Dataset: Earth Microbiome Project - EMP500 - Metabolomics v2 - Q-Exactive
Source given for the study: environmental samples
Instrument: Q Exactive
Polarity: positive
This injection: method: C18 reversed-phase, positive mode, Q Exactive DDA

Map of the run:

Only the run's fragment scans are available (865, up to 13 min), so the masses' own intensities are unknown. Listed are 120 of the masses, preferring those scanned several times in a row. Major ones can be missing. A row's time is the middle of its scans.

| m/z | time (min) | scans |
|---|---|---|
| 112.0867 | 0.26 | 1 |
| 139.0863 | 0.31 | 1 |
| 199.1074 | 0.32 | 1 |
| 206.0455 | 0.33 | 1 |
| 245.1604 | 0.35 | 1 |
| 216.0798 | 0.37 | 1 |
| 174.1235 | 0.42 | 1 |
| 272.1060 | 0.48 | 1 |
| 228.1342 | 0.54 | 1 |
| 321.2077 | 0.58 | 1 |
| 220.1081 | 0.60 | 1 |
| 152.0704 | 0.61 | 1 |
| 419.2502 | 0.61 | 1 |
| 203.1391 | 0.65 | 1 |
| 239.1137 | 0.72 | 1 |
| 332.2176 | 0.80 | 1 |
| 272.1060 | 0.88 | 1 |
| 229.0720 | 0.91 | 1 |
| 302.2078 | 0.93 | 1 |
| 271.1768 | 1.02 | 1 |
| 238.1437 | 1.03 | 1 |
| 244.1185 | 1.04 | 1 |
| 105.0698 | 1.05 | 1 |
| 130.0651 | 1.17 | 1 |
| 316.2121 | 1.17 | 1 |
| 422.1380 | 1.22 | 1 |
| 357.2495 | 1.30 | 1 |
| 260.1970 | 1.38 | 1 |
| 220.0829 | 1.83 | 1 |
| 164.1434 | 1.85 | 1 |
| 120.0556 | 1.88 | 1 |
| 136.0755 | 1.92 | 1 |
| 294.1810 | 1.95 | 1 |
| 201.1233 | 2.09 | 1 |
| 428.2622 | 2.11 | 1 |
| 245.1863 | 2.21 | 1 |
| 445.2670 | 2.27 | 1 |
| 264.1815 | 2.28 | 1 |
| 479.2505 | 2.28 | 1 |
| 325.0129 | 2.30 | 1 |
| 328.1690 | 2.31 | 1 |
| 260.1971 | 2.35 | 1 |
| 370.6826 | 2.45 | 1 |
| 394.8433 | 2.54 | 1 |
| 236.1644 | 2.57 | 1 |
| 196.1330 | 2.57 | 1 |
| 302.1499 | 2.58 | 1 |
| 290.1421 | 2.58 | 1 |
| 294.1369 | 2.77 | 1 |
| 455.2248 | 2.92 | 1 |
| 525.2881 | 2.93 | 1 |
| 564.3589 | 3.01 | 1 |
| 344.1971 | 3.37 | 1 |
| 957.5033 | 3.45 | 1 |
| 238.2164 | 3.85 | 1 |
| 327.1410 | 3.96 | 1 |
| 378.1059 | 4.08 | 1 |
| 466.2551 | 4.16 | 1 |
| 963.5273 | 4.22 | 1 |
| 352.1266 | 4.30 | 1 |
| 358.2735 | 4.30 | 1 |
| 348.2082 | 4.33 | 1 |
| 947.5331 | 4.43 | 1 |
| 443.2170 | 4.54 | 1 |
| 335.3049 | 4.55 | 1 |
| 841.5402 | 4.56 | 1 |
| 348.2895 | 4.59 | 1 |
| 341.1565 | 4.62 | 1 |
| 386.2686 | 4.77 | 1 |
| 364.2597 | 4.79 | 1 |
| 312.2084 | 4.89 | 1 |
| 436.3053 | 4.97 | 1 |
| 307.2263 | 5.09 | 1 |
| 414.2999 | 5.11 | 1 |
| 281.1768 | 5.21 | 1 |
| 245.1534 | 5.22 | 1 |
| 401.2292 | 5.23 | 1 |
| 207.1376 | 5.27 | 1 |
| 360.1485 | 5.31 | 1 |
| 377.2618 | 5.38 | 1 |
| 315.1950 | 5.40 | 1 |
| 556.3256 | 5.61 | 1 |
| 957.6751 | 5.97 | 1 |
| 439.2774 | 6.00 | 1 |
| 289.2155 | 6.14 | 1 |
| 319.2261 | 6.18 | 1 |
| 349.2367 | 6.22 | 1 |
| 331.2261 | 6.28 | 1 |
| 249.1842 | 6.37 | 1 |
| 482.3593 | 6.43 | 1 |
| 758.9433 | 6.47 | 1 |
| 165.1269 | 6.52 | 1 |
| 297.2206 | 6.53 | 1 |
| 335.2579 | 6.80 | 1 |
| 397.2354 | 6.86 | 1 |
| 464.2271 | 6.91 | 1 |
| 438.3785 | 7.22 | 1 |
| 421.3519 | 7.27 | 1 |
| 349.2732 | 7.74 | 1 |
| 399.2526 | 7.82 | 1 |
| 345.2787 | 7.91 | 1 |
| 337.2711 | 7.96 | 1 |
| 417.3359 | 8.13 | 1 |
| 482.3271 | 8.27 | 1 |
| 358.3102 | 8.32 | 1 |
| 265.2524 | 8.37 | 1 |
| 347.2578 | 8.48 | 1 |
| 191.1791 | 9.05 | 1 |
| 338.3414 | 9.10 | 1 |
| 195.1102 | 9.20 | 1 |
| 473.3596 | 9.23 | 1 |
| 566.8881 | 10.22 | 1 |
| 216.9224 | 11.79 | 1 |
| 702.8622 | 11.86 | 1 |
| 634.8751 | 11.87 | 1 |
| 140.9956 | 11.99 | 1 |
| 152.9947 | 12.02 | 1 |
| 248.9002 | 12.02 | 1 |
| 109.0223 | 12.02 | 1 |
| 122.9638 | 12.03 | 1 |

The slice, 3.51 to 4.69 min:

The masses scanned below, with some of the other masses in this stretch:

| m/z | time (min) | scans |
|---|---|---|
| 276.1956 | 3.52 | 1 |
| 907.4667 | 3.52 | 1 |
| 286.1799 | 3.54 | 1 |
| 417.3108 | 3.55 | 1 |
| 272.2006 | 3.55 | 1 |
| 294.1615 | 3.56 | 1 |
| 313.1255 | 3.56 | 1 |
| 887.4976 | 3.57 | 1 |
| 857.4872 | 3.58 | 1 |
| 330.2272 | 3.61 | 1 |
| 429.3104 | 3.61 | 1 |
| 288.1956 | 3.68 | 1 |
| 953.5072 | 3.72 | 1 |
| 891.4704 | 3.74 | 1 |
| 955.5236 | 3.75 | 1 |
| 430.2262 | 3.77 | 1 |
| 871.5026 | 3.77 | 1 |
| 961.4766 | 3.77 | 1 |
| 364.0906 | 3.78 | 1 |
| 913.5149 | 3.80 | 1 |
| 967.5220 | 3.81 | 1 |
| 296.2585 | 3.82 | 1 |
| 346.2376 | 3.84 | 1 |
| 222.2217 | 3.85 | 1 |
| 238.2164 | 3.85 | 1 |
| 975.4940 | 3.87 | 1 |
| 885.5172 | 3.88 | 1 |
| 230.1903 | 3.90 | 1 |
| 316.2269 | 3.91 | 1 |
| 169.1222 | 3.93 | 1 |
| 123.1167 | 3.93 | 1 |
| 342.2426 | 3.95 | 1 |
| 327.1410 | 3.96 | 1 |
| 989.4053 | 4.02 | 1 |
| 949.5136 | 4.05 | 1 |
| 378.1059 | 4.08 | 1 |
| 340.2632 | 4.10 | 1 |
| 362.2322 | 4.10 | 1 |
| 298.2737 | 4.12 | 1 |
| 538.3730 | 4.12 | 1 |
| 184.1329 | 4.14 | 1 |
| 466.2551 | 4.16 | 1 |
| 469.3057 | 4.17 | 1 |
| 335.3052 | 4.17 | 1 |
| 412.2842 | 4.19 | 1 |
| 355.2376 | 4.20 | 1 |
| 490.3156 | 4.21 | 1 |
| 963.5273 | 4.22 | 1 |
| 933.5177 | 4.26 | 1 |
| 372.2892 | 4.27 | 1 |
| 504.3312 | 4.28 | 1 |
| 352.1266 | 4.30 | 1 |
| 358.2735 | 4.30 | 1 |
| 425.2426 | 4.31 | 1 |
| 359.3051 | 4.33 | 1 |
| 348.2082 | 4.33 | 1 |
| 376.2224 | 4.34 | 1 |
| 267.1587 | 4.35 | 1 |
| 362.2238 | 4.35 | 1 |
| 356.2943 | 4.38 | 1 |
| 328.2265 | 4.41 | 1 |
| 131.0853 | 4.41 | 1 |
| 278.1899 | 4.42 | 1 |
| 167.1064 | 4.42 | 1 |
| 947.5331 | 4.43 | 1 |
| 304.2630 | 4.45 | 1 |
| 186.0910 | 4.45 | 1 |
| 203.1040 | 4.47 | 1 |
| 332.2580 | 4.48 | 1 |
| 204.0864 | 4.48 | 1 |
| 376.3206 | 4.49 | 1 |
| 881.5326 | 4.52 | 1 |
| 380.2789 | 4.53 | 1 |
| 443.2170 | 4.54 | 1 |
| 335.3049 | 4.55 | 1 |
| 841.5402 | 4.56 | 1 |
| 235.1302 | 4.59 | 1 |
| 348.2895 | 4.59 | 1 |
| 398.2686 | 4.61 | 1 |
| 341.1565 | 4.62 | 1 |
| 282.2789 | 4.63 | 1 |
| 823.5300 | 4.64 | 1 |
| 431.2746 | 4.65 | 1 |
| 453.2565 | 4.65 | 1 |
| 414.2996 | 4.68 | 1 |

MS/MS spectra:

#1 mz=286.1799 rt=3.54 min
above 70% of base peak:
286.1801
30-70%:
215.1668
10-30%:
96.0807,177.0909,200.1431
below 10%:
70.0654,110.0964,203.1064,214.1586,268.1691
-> Composition C18H24NO2+; not identified further. Confidence 0.98.
Peaks:
- m/z 70.0654 C4H8N+
- m/z 96.0807 C6H10N+
- m/z 110.0964 C7H12N+
- m/z 177.0909 C11H13O2+
- m/z 200.1431 C14H18N+ loss of C4H6O2
- m/z 203.1064 C13H15O2+ loss of C5H9N
- m/z 214.1586 C15H20N+ loss of C3H4O2
- m/z 215.1668 C15H21N+•
- m/z 268.1691 C18H22NO+ loss of H2O
- m/z 286.1801 precursor

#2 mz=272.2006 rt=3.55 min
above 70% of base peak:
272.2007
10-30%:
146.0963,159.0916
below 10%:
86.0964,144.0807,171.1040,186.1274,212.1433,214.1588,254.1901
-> C18H26NO+; most likely C18H25NO as [M+H]+. No structure assigned. Confidence 0.83.
Peaks:
- m/z 86.0964 C5H12N+
- m/z 144.0807 C10H10N+
- m/z 146.0963 C10H12N+
- m/z 171.1040 C12H13N+•
- m/z 186.1274 C13H16N+ loss of C5H10O
- m/z 212.1433 C15H18N+ loss of C3H8O
- m/z 214.1588 C15H20N+ loss of C3H6O
- m/z 254.1901 C18H24N+ loss of H2O
- m/z 272.2007 precursor

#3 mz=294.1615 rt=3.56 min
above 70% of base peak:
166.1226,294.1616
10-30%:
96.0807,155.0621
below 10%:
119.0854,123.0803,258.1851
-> Formula candidates: C17H25ClNO+, score 0.54; C16H25NO2P+, score 0.16. If right, neutral C17H24ClNO, [M+H]+. If C17H25ClNO+: fragment formulas: 258.1851 C17H24NO+, 166.1226 C10H16NO+, 155.0621 C9H12Cl+, 123.0803 C8H11O+, 119.0854 C9H11+, 96.0807 C6H10N+.

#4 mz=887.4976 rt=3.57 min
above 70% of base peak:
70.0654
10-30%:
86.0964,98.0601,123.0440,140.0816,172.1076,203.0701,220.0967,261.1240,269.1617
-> By mass alone: 172.1076 C7H14N3O2+, 140.0816 C6H10N3O+, 123.0440 C7H7O2+, 98.0601 C5H8NO+, 86.0964 C5H12N+, 70.0654 C4H8N+.

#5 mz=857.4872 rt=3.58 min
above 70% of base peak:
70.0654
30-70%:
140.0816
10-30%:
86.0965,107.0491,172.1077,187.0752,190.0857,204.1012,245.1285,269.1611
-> By mass alone: 172.1077 C7H14N3O2+, 140.0816 C6H10N3O+, 107.0491 C7H7O+, 86.0965 C5H12N+, 70.0654 C4H8N+.

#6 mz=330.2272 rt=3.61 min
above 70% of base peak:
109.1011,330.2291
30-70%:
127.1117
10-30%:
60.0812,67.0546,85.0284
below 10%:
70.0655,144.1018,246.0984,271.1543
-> C17H32NO5+; most likely C17H31NO5 as [M+H]+. No structure assigned. Confidence 0.89.
Peaks:
- m/z 60.0812 C3H10N+
- m/z 67.0546 C5H7+
- m/z 70.0655 C4H8N+
- m/z 85.0284 C4H5O2+
- m/z 109.1011 C8H13+
- m/z 127.1117 C8H15O+
- m/z 144.1018 C7H14NO2+
- m/z 271.1543 C14H23O5+ loss of C3H9N
- m/z 330.2291 precursor

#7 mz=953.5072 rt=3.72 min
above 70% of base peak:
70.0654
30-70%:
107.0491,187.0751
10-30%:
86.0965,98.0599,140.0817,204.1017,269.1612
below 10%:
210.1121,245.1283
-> By mass alone: 140.0817 C6H10N3O+, 107.0491 C7H7O+, 98.0599 C5H8NO+, 86.0965 C5H12N+, 70.0654 C4H8N+.

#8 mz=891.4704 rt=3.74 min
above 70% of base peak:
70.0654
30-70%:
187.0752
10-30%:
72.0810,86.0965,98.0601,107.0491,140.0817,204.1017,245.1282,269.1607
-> By mass alone: 140.0817 C6H10N3O+, 107.0491 C7H7O+, 98.0601 C5H8NO+, 86.0965 C5H12N+, 72.0810 C4H10N+, 70.0654 C4H8N+.

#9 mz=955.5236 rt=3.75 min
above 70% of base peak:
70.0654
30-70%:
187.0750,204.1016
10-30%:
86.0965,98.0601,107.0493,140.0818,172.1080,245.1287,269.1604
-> By mass alone: 172.1080 C7H14N3O2+, 140.0818 C6H10N3O+, 107.0493 C7H7O+, 98.0601 C5H8NO+, 86.0965 C5H12N+, 70.0654 C4H8N+.

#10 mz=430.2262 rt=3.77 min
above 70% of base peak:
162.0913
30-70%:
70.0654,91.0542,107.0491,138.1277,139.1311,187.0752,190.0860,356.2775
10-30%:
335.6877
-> By mass alone: 138.1277 C9H16N+, 107.0491 C7H7O+, 91.0542 C7H7+, 70.0654 C4H8N+.

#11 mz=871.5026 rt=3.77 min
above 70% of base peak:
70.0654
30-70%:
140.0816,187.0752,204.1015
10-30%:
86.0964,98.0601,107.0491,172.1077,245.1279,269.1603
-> By mass alone: 172.1077 C7H14N3O2+, 140.0816 C6H10N3O+, 107.0491 C7H7O+, 98.0601 C5H8NO+, 86.0964 C5H12N+, 70.0654 C4H8N+.

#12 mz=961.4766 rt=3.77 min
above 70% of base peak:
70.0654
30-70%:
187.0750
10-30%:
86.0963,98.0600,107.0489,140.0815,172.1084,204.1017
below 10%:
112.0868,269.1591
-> By mass alone: 140.0815 C6H10N3O+, 112.0868 C5H10N3+, 107.0489 C7H7O+, 98.0600 C5H8NO+, 86.0963 C5H12N+, 70.0654 C4H8N+.

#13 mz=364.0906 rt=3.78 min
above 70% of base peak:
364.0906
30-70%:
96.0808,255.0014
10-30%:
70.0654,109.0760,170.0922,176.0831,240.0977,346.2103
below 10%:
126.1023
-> By mass alone: 170.0922 C7H12N3O2+, 126.1023 C6H12N3+, 109.0760 C6H9N2+, 96.0808 C6H10N+, 70.0654 C4H8N+.

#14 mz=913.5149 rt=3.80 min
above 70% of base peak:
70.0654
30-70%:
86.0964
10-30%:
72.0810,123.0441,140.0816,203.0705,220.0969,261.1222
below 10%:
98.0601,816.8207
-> By mass alone: 140.0816 C6H10N3O+, 123.0441 C7H7O2+, 98.0601 C5H8NO+, 86.0964 C5H12N+, 72.0810 C4H10N+, 70.0654 C4H8N+.

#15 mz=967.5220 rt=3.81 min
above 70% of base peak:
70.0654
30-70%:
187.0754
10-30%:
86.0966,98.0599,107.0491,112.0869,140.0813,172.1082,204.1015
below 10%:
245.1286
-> By mass alone: 140.0813 C6H10N3O+, 112.0869 C5H10N3+, 107.0491 C7H7O+, 98.0599 C5H8NO+, 86.0966 C5H12N+, 70.0654 C4H8N+.

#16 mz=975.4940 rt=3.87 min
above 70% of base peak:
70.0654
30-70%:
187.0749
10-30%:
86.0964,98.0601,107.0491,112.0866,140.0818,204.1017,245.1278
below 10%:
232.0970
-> By mass alone: 140.0818 C6H10N3O+, 112.0866 C5H10N3+, 107.0491 C7H7O+, 98.0601 C5H8NO+, 86.0964 C5H12N+, 70.0654 C4H8N+.

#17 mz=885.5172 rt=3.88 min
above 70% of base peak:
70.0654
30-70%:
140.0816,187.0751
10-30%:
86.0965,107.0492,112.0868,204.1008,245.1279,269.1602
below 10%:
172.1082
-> By mass alone: 140.0816 C6H10N3O+, 112.0868 C5H10N3+, 107.0492 C7H7O+, 86.0965 C5H12N+, 70.0654 C4H8N+.

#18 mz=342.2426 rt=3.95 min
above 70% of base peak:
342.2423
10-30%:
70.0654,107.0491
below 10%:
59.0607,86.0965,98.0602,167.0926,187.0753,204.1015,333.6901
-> C22H32NO2+; most likely C22H31NO2 as [M+H]+. No structure assigned. Confidence 0.78.
Peaks:
- m/z 70.0654 C4H8N+
- m/z 86.0965 C5H12N+
- m/z 98.0602 C5H8NO+
- m/z 107.0491 C7H7O+
- m/z 187.0753 C12H11O2+
- m/z 204.1015 C12H14NO2+
- m/z 342.2423 precursor

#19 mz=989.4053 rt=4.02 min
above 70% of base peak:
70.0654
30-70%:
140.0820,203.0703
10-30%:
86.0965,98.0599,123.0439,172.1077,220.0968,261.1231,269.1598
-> By mass alone: 172.1077 C7H14N3O2+, 140.0820 C6H10N3O+, 123.0439 C7H7O2+, 98.0599 C5H8NO+, 86.0965 C5H12N+, 70.0654 C4H8N+.

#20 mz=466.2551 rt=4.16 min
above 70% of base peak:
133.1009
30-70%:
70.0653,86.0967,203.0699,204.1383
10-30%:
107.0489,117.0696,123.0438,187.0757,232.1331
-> By mass alone: 133.1009 C10H13+, 123.0438 C7H7O2+, 117.0696 C9H9+, 107.0489 C7H7O+, 86.0967 C5H12N+, 70.0653 C4H8N+. Formula candidates: C23H36N3O7+, score 0.18.

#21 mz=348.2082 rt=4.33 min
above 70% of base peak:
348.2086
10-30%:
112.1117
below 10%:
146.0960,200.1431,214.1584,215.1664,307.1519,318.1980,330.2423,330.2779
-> Neutral losses: CH2O to 318.1980. By mass alone: 146.0960 C10H12N+, 112.1117 C7H14N+.

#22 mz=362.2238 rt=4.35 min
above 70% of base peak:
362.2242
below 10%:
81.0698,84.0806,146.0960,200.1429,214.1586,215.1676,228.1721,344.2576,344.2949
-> By mass alone: 146.0960 C10H12N+, 84.0806 C5H10N+, 81.0698 C6H9+.

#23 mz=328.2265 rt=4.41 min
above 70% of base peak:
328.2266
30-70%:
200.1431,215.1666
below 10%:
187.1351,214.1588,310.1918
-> Composition C21H30NO2+; not identified further. Confidence 0.99.
Peaks:
- m/z 200.1431 C14H18N+
- m/z 214.1588 C15H20N+
- m/z 215.1666 C15H21N+•
- m/z 328.2266 precursor

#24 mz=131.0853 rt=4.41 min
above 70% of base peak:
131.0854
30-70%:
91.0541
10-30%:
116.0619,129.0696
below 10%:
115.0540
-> Composition C10H11+; not identified further. Confidence 1.00. Likely class: Benzene and substituted derivatives.
Peaks:
- m/z 91.0541 C7H7+ loss of C3H4
- m/z 115.0540 C9H7+ loss of CH4
- m/z 116.0619 C9H8+•
- m/z 131.0854 precursor

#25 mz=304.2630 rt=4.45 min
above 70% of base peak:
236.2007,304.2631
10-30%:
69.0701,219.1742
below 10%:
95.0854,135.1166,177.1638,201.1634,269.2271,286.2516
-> C20H34NO+; most likely C20H33NO as [M+H]+. No structure assigned. Confidence 0.74.
Peaks:
- m/z 69.0701 C5H9+
- m/z 95.0854 C7H11+
- m/z 135.1166 C10H15+
- m/z 177.1638 C13H21+
- m/z 201.1634 C15H21+
- m/z 219.1742 C15H23O+ loss of C5H11N
- m/z 236.2007 C15H26NO+ loss of C5H8
- m/z 269.2271 C20H29+ loss of H2O + NH3
- m/z 286.2516 C20H32N+ loss of H2O
- m/z 304.2631 precursor

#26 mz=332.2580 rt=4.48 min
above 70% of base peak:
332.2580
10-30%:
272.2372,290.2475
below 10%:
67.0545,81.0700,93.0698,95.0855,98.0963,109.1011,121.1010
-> Composition C21H34NO2+; not identified further. Confidence 0.99.
Peaks:
- m/z 67.0545 C5H7+
- m/z 81.0700 C6H9+
- m/z 93.0698 C7H9+
- m/z 95.0855 C7H11+
- m/z 98.0963 C6H12N+
- m/z 109.1011 C8H13+
- m/z 121.1010 C9H13+
- m/z 272.2372 C19H30N+ loss of C2H4O2
- m/z 290.2475 C19H32NO+ loss of C2H2O
- m/z 332.2580 precursor

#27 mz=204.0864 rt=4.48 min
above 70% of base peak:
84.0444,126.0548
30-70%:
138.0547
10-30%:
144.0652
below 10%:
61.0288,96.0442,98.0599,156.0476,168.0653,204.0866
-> Level 2: N-acetylglucosamine | C8H15NO6 | [M+H-H2O]+ | CC(=O)NC1C(O)OC(CO)C(O)C1O Stereochemistry is not determined. (Organic oxygen compounds > Organooxygen compounds).
Peaks:
- m/z 61.0288 C2H5O2+
- m/z 84.0444 C4H6NO+
- m/z 96.0442 C5H6NO+
- m/z 98.0599 C5H8NO+
- m/z 126.0548 C6H8NO2+ loss of C2H6O3
- m/z 138.0547 C7H8NO2+
- m/z 144.0652 C6H10NO3+ loss of C2H4O2
- m/z 168.0653 C8H10NO3+ loss of 2 H2O
- m/z 204.0866 precursor

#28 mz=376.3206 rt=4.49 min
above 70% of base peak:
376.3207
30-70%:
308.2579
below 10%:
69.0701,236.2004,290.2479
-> Composition C24H42NO2+; not identified further. Confidence 0.99.
Peaks:
- m/z 69.0701 C5H9+
- m/z 236.2004 C15H26NO+
- m/z 290.2479 C19H32NO+ loss of C5H10O
- m/z 308.2579 C19H34NO2+ loss of C5H8
- m/z 376.3207 precursor

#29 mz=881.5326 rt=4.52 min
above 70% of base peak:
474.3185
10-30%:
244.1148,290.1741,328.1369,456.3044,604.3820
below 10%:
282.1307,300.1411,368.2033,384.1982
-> Tentative composition C44H78N2NaO14+. Another ion of the same compound would help confirm this. Confidence 0.64.
Peaks:
- m/z 244.1148 C9H19NNaO5+
- m/z 282.1307 C12H21NNaO5+
- m/z 290.1741 C17H24NO3+
- m/z 300.1411 C12H23NNaO6+
- m/z 328.1369 C13H23NNaO7+
- m/z 368.2033 C17H31NNaO6+
- m/z 384.1982 C17H31NNaO7+
- m/z 474.3185 C26H45NNaO5+

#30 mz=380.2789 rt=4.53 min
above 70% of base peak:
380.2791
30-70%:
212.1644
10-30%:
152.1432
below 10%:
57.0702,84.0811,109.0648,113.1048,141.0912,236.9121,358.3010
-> C22H38NO4+; most likely C22H37NO4 as [M+H]+. No structure assigned. Confidence 0.70.
Candidates for C22H34O4 [M+NH4]+, with the chance of each:
- Diheptyl phthalate, CCCCCCCOC(=O)c1ccccc1C(=O)OCCCCCCC (12%)
- none of these (88%)
Peaks:
- m/z 57.0702 C4H9+
- m/z 84.0811 C5H10N+
- m/z 109.0648 C7H9O+
- m/z 141.0912 C8H13O2+
- m/z 152.1432 C10H18N+
- m/z 212.1644 C12H22NO2+
- m/z 380.2791 precursor

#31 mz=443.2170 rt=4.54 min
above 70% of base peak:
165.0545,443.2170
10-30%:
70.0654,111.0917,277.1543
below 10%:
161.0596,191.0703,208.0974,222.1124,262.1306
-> Composition C24H31N2O6+; not identified further. Confidence 0.99. Likely class: Benzodioxoles.
Peaks:
- m/z 70.0654 C4H8N+
- m/z 111.0917 C6H11N2+
- m/z 161.0596 C10H9O2+
- m/z 165.0545 C9H9O3+
- m/z 191.0703 C11H11O3+
- m/z 208.0974 C11H14NO3+
- m/z 222.1124 C12H16NO3+
- m/z 277.1543 C15H21N2O3+
- m/z 443.2170 precursor

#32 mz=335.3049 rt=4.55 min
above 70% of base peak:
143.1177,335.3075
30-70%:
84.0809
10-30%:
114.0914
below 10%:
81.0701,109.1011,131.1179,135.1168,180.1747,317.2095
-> Formula candidates: C21H39N2O+, score 0.57. If right, neutral C21H38N2O, [M+H]+. If C21H39N2O+: assigned ions: 180.1747 C12H22N+, 143.1177 C7H15N2O+, 135.1168 C10H15+, 131.1179 C6H15N2O+, 114.0914 C6H12NO+, 109.1011 C8H13+, 84.0809 C5H10N+, 81.0701 C6H9+.

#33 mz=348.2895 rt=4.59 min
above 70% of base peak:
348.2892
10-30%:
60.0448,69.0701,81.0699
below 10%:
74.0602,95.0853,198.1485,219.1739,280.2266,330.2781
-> Composition C22H38NO2+; not identified further. Confidence 1.00.
Peaks:
- m/z 60.0448 C2H6NO+
- m/z 69.0701 C5H9+
- m/z 74.0602 C3H8NO+
- m/z 81.0699 C6H9+
- m/z 95.0853 C7H11+
- m/z 198.1485 C11H20NO2+
- m/z 219.1739 C15H23O+
- m/z 280.2266 C17H30NO2+ loss of C5H8
- m/z 330.2781 C22H36NO+ loss of H2O
- m/z 348.2892 precursor

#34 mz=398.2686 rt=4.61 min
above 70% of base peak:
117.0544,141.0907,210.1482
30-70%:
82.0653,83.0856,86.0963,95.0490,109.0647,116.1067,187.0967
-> Tentative composition C25H36NO3+. Confidence 0.55.
Peaks:
- m/z 82.0653 C5H8N+
- m/z 83.0856 C6H11+
- m/z 86.0963 C5H12N+
- m/z 95.0490 C6H7O+
- m/z 109.0647 C7H9O+
- m/z 116.1067 C6H14NO+
- m/z 117.0544 C5H9O3+
- m/z 141.0907 C8H13O2+
- m/z 210.1482 C12H20NO2+

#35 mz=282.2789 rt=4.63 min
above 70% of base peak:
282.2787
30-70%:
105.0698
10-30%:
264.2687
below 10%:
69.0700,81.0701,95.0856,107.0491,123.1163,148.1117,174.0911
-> Composition C18H36NO+; not identified further. Confidence 0.97.
Peaks:
- m/z 69.0700 C5H9+
- m/z 81.0701 C6H9+
- m/z 95.0856 C7H11+
- m/z 105.0698 C8H9+
- m/z 123.1163 C9H15+
- m/z 264.2687 C18H34N+ loss of H2O
- m/z 282.2787 precursor

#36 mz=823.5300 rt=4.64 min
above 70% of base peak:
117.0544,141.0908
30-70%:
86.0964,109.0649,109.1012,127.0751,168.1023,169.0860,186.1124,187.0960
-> Tentative composition C44H75N2O12+. Confidence 0.53.
Peaks:
- m/z 86.0964 C5H12N+
- m/z 109.0649 C7H9O+
- m/z 109.1012 C8H13+
- m/z 117.0544 C5H9O3+
- m/z 127.0751 C7H11O2+
- m/z 141.0908 C8H13O2+
- m/z 168.1023 C9H14NO2+
- m/z 169.0860 C9H13O3+
- m/z 186.1124 C9H16NO3+
- m/z 187.0960 C9H15O4+

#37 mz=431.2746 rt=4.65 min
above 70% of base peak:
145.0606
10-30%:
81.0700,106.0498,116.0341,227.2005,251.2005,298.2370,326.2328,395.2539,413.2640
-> C21H39N2O7+; most likely C21H38N2O7 as [M+H]+. No structure assigned. Confidence 0.98. Likely class: Carboxylic acids and derivatives.
Peaks:
- m/z 81.0700 C6H9+
- m/z 106.0498 C3H8NO3+
- m/z 116.0341 C4H6NO3+
- m/z 145.0606 C5H9N2O3+
- m/z 227.2005 C14H27O2+
- m/z 251.2005 C16H27O2+
- m/z 298.2370 C17H32NO3+
- m/z 326.2328 C18H32NO4+
- m/z 395.2539 C21H35N2O5+ loss of 2 H2O
- m/z 413.2640 C21H37N2O6+ loss of H2O

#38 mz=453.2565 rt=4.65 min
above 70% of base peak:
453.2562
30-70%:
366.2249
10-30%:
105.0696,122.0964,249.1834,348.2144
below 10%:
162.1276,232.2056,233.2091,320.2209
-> Comes out with scan 37, and the two masses fit one molecule, C21H38N2O7, as [M+H]+ there and [M+Na]+ here. The ion is then C21H38N2NaO7+.
Peaks:
- m/z 105.0696 C8H9+
- m/z 122.0964 C8H12N+
- m/z 162.1276 C11H16N+
- m/z 232.2056 C16H26N+
- m/z 320.2209 C19H30NO3+
- m/z 348.2144 C18H31NNaO4+
- m/z 366.2249 C18H33NNaO5+ loss of C3H5NO2
- m/z 453.2562 precursor

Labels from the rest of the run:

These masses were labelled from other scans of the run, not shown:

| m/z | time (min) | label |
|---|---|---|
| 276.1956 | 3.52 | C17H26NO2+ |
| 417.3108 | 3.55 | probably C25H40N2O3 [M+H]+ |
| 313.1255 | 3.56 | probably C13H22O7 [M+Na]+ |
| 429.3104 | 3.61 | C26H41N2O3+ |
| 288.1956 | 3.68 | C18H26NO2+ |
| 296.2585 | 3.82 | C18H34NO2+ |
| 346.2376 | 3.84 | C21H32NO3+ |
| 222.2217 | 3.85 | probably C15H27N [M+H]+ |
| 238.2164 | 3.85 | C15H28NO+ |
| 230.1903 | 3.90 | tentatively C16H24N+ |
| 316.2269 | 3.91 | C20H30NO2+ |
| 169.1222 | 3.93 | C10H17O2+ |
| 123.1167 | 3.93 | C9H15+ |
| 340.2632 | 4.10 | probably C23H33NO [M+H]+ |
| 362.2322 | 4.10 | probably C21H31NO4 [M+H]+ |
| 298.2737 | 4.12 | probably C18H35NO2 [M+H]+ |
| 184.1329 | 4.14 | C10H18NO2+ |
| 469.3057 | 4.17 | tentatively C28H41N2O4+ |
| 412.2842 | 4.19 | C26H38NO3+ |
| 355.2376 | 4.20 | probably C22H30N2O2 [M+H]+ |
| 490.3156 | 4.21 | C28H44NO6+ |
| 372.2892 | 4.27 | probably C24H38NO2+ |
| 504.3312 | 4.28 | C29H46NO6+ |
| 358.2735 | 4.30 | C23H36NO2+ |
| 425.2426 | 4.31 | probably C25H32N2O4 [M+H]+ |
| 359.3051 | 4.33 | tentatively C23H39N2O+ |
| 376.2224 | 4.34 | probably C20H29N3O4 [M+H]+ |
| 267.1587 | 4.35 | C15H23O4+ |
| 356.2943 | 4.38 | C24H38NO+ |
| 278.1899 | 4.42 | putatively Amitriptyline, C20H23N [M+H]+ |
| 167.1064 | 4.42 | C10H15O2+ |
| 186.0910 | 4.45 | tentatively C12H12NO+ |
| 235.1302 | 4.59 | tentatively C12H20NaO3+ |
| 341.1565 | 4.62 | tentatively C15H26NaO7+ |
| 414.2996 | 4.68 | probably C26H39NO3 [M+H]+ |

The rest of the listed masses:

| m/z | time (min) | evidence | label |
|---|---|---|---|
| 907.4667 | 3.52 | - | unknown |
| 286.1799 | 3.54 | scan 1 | C18H24NO2+ |
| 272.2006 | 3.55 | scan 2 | probably C18H25NO [M+H]+ |
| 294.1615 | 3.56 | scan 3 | unknown |
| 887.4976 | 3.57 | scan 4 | unknown |
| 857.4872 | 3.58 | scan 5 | unknown |
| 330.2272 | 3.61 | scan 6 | probably C17H31NO5 [M+H]+ |
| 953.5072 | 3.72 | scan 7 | unknown |
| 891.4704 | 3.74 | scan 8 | unknown |
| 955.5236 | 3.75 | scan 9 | unknown |
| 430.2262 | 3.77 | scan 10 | unknown |
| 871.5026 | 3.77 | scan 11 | unknown |
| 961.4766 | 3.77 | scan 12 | unknown |
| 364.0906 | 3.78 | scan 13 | unknown |
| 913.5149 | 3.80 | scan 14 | unknown |
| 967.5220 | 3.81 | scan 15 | unknown |
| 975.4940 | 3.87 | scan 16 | unknown |
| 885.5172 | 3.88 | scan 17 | unknown |
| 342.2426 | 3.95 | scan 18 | probably C22H31NO2 [M+H]+ |
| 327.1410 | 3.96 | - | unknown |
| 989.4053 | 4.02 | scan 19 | unknown |
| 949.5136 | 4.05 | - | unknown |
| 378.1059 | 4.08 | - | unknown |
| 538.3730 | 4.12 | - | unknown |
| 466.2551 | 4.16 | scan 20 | unknown |
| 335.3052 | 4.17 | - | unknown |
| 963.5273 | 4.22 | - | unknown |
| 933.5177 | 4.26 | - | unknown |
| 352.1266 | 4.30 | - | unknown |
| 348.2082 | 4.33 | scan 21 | unknown |
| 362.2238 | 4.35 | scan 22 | unknown |
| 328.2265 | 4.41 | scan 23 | C21H30NO2+ |
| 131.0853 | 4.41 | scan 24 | C10H11+ |
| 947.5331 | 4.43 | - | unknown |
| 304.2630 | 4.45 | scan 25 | probably C20H33NO [M+H]+ |
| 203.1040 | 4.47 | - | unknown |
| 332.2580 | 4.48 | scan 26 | C21H34NO2+ |
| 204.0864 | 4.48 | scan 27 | putatively N-acetylglucosamine, C8H15NO6 [M+H-H2O]+ |
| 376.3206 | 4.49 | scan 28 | C24H42NO2+ |
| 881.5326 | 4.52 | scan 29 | tentatively C44H78N2NaO14+ |
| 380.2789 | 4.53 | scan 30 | probably C22H37NO4 [M+H]+ |
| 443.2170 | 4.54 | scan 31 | C24H31N2O6+ |
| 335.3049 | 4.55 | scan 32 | unknown |
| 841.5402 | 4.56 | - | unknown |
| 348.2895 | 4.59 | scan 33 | C22H38NO2+ |
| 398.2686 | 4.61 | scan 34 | tentatively C25H36NO3+ |
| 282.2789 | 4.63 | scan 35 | C18H36NO+ |
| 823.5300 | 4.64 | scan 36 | tentatively C44H75N2O12+ |
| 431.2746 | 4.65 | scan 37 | probably C21H38N2O7 [M+H]+ |
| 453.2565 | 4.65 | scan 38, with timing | probably [M+Na]+ of the molecule that gives 431.2746 (C21H38N2O7) |

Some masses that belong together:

- At 4.65 min, 2 masses probably come from one molecule, C21H38N2O7: 431.2746 [M+H]+ and 453.2565 [M+Na]+.